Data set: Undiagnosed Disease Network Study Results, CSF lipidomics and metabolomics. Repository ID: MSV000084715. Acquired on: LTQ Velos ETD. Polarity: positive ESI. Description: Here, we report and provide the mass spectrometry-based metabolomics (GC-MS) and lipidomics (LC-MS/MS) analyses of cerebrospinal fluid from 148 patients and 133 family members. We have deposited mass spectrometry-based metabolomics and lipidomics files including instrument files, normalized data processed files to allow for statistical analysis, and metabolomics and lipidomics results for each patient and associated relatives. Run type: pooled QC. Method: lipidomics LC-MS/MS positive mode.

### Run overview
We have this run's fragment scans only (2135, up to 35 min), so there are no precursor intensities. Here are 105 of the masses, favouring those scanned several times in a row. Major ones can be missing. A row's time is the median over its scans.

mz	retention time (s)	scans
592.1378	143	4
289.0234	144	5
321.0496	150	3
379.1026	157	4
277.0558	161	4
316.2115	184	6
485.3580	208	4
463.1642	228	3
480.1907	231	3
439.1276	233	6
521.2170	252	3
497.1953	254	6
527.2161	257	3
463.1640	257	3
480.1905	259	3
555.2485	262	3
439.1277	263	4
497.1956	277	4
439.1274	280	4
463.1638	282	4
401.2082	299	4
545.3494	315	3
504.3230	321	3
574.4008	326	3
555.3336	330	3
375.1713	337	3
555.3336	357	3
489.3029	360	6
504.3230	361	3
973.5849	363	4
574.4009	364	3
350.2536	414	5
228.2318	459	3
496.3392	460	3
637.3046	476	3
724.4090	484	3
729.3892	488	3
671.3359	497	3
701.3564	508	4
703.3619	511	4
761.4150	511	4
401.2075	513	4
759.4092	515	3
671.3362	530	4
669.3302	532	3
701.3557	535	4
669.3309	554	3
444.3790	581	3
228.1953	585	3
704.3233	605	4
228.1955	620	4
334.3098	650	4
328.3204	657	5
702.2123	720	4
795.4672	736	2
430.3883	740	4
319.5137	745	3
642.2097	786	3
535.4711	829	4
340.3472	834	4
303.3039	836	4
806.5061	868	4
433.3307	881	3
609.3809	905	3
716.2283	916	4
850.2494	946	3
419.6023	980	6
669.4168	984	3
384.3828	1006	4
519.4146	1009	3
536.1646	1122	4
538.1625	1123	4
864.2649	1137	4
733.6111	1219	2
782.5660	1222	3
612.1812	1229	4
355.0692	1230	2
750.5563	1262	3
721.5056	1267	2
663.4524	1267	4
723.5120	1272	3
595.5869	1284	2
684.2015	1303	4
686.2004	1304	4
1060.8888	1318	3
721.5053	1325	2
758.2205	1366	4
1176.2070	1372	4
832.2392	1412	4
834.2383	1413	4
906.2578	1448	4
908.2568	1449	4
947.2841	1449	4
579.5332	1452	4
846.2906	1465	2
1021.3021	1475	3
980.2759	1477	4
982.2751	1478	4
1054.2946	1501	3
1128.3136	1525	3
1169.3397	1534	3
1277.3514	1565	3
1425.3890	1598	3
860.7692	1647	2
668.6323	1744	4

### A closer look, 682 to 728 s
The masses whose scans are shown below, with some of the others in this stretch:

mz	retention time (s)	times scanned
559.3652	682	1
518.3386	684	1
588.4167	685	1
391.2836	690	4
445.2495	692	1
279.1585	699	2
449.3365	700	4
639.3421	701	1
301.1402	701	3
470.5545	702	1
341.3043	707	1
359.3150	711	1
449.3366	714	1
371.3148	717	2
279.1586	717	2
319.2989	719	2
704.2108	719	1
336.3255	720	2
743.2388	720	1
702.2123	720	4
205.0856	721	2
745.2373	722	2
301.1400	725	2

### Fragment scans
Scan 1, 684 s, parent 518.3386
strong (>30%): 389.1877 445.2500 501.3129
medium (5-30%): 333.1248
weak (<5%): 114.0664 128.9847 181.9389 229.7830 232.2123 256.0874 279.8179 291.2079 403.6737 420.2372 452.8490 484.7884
Best ion formula, uncertain: C30H49NO4P+. This ion alone may not settle the call.
Peak assignments: 501.3129: C30H46O4P+ (loss of NH3); 445.2500: C26H38O4P+ (loss of C4H11N); 389.1877: C22H30O4P+ (loss of C8H19N); 333.1248: C18H22O4P+ (loss of C12H27N)

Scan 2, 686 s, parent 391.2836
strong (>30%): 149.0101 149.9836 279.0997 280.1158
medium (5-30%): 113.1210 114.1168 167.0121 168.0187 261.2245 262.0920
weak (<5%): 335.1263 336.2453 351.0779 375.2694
Best ion formula, uncertain: C24H39O4+. A better scan would help confirm this. Some main peaks are unassigned, so the spectrum may be mixed.

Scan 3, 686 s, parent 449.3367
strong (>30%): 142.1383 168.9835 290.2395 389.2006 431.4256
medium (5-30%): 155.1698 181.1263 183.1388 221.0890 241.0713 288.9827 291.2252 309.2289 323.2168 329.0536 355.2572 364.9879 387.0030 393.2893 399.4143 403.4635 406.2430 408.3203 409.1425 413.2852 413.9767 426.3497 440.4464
Best ion formula, uncertain: C26H45N2O4+. A better scan would help confirm this. Some main peaks are unassigned, so the spectrum may be mixed.

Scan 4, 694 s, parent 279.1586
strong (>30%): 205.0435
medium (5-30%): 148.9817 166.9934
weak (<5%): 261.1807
Best ion formula, uncertain: C16H23O4+. Some main peaks are unassigned, so the spectrum may be mixed.

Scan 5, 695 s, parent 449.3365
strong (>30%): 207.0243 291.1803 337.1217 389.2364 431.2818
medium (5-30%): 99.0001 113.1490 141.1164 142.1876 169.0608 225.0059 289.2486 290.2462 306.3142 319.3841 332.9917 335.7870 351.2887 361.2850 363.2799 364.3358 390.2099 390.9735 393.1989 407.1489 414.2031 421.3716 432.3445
Best ion formula, uncertain: C26H45N2O4+. A better scan would help confirm this. Some main peaks are unassigned, so the spectrum may be mixed.

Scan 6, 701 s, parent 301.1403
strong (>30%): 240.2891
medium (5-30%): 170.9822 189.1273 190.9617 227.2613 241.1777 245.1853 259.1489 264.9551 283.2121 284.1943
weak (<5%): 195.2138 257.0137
Ion formula C16H22NaO4+; adduct and structure open. This ion alone may not settle the call.

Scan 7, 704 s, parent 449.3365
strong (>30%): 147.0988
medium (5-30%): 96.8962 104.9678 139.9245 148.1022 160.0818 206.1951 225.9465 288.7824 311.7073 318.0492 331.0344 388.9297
Best ion formula, uncertain: C26H45N2O4+. A better scan would help confirm this. Some main peaks are unassigned, so the spectrum may be mixed.

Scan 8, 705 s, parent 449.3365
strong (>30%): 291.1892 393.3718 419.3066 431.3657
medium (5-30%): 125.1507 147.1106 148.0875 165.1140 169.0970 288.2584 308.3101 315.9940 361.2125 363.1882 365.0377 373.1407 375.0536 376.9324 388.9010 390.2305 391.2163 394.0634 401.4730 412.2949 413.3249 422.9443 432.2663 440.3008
Best ion formula, uncertain: C26H45N2O4+. A better scan would help confirm this. Some main peaks are unassigned, so the spectrum may be mixed.

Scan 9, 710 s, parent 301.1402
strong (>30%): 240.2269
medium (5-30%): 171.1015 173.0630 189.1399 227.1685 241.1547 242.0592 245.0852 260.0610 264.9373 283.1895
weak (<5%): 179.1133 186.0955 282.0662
Ion formula C16H22NaO4+; adduct and structure open. A better scan would help confirm this.

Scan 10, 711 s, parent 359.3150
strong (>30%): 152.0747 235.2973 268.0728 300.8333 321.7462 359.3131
Ion formula C21H43O4+; adduct and structure open. A better scan would help confirm this.

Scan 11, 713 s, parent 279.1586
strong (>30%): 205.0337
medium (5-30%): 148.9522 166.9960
Best ion formula, uncertain: C16H23O4+. Some main peaks are unassigned, so the spectrum may be mixed.

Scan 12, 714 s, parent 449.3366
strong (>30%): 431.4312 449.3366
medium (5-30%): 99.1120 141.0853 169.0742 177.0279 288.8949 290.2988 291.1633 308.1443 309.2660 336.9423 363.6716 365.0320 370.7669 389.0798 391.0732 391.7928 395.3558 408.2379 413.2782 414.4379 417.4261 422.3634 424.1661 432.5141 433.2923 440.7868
Best ion formula, uncertain: C26H45N2O4+. A better scan would help confirm this. Some main peaks are unassigned, so the spectrum may be mixed.

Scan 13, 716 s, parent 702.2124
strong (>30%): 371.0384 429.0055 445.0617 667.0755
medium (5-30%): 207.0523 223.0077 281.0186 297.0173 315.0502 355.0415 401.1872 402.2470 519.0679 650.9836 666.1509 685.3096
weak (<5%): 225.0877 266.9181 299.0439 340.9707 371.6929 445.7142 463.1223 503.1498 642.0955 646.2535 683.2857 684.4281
Likely siloxane background ion. A better scan would help confirm this.

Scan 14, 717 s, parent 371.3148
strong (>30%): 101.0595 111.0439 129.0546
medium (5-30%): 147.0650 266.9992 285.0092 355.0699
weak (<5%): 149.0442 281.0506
[M+H]+ of C22H42O4, probably Di(2-ethylhexyl) adipate, CCCCC(CC)COC(=O)CCCCC(=O)OCC(CC)CCCC.
Chance of each structure for C22H42O4 [M+H]+: Di(2-ethylhexyl) adipate, CCCCC(CC)COC(=O)CCCCC(=O)OCC(CC)CCCC: 0.75; Dioctyl adipate, CCCCCCCCOC(=O)CCCCC(=O)OCCCCCCCC: 0.07; not listed: 0.18
Peak assignments: 147.0650: C6H11O4+; 129.0546: C6H9O3+; 111.0439: C6H7O2+; 101.0595: C5H9O2+

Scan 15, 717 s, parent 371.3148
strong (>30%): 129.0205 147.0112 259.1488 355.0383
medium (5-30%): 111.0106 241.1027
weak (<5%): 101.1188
Ion formula C22H43O4+; adduct and structure open. A better scan would help confirm this. Some main peaks are unassigned, so the spectrum may be mixed.

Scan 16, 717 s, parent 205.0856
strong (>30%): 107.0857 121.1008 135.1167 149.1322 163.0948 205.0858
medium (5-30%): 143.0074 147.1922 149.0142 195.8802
Ion formula C12H13O3+; adduct and structure open. A better scan would help confirm this.

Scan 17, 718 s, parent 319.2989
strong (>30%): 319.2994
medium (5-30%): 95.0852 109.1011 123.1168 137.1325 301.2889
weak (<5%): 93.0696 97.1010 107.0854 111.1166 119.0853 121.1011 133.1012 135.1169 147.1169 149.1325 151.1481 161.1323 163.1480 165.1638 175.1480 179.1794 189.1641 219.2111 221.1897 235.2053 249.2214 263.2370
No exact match. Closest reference: FA 18:2 ([M+H-H2O]+ 263.2369), shifted by +56.0626 (+C4H8). (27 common, 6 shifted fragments) Ion formula C22H39O+. Reads as C4H8 more (longer chain). The formula is firmer than the structure.
Peak assignments: 319.2994: C22H39O+ (precursor); 301.2889: C22H37+ (loss of H2O); 263.2370: C18H31O+ (loss of C4H8); 235.2053: C16H27O+ (loss of C6H12); 219.2111: C16H27+ (loss of C6H12O); 189.1641: C14H21+ (loss of C8H18O); 179.1794: C13H23+ (loss of C9H16O); 175.1480: C13H19+ (loss of C9H20O); 165.1638: C12H21+ (loss of C10H18O); 163.1480: C12H19+ (loss of C10H20O); 161.1323: C12H17+ (loss of C10H22O); 151.1481: C11H19+ (loss of C11H20O); 149.1325: C11H17+ (loss of C11H22O); 147.1169: C11H15+ (loss of C11H24O); 137.1325: C10H17+ (loss of C12H22O); 135.1169: C10H15+ (loss of C12H24O); 133.1012: C10H13+ (loss of C12H26O); 123.1168: C9H15+ (loss of C13H24O); 121.1011: C9H13+ (loss of C13H26O); 119.0853: C9H11+; 111.1166: C8H15+; 109.1011: C8H13+; 107.0854: C8H11+; 97.1010: C7H13+; 95.0852: C7H11+; 93.0696: C7H9+

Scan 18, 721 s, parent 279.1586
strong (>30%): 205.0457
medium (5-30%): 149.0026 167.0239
Best ion formula, uncertain: C16H23O4+. Some main peaks are unassigned, so the spectrum may be mixed.

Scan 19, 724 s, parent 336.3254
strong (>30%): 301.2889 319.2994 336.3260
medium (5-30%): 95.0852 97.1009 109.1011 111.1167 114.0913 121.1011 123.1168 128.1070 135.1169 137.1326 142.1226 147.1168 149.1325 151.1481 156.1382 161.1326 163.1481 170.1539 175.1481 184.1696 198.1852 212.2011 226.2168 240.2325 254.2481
Ion formula C22H42NO+; adduct and structure open.
Peak assignments: 336.3260: C22H42NO+ (precursor); 319.2994: C22H39O+ (loss of NH3); 301.2889: C22H37+ (loss of H2O + NH3); 254.2481: C16H32NO+ (loss of C6H10); 240.2325: C15H30NO+ (loss of C7H12); 226.2168: C14H28NO+ (loss of C8H14); 212.2011: C13H26NO+ (loss of C9H16); 198.1852: C12H24NO+ (loss of C10H18); 184.1696: C11H22NO+ (loss of C11H20); 175.1481: C13H19+; 170.1539: C10H20NO+ (loss of C12H22); 163.1481: C12H19+ (loss of C10H23NO); 161.1326: C12H17+; 156.1382: C9H18NO+ (loss of C13H24); 151.1481: C11H19+ (loss of C11H23NO); 149.1325: C11H17+ (loss of C11H25NO); 147.1168: C11H15+; 142.1226: C8H16NO+ (loss of C14H26); 137.1326: C10H17+ (loss of C12H25NO); 135.1169: C10H15+; 128.1070: C7H14NO+; 123.1168: C9H15+; 121.1011: C9H13+; 114.0913: C6H12NO+; 111.1167: C8H15+; 109.1011: C8H13+; 97.1009: C7H13+; 95.0852: C7H11+

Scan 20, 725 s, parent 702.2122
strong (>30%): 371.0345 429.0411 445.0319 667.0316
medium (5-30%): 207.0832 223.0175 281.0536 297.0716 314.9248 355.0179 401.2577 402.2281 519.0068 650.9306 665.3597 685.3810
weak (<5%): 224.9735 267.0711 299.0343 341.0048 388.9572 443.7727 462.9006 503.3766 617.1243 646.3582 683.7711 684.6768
Likely siloxane background ion. A better scan would help confirm this.

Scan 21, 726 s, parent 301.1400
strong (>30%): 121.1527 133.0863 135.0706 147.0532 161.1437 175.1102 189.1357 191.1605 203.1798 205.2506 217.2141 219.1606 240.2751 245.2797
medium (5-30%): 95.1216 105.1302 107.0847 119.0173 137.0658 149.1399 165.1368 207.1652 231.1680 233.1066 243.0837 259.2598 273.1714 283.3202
Best ion formula, uncertain: C16H22NaO4+.

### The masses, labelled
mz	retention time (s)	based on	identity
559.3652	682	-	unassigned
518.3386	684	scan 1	tentatively C30H49NO4P+
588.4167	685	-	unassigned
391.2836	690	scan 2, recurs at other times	tentatively C24H39O4+ (the spectrum may be mixed) (perhaps background, or a peak's tail)
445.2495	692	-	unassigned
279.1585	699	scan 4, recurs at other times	tentatively C16H23O4+ (the spectrum may be mixed) (perhaps background, or a peak's tail)
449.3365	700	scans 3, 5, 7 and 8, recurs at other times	tentatively C26H45N2O4+ (the spectrum may be mixed) (perhaps background, or a peak's tail)
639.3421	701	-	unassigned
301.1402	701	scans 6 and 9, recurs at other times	probably C16H22NaO4+ (perhaps background, or a peak's tail)
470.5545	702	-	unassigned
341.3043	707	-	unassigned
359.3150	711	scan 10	probably C21H43O4+
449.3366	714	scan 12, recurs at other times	tentatively C26H45N2O4+ (the spectrum may be mixed) (perhaps background, or a peak's tail)
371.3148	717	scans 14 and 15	likely Di(2-ethylhexyl) adipate, C22H42O4 [M+H]+, usually a lab contaminant
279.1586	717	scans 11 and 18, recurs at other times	tentatively C16H23O4+ (the spectrum may be mixed) (perhaps background, or a peak's tail)
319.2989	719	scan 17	C22H39O+
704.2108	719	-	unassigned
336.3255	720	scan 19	C22H42NO+
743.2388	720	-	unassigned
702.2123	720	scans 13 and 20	probably a siloxane background ion
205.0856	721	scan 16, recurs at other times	probably C12H13O3+ (perhaps background, or a peak's tail)
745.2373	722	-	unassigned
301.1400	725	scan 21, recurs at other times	tentatively C16H22NaO4+ (perhaps background, or a peak's tail)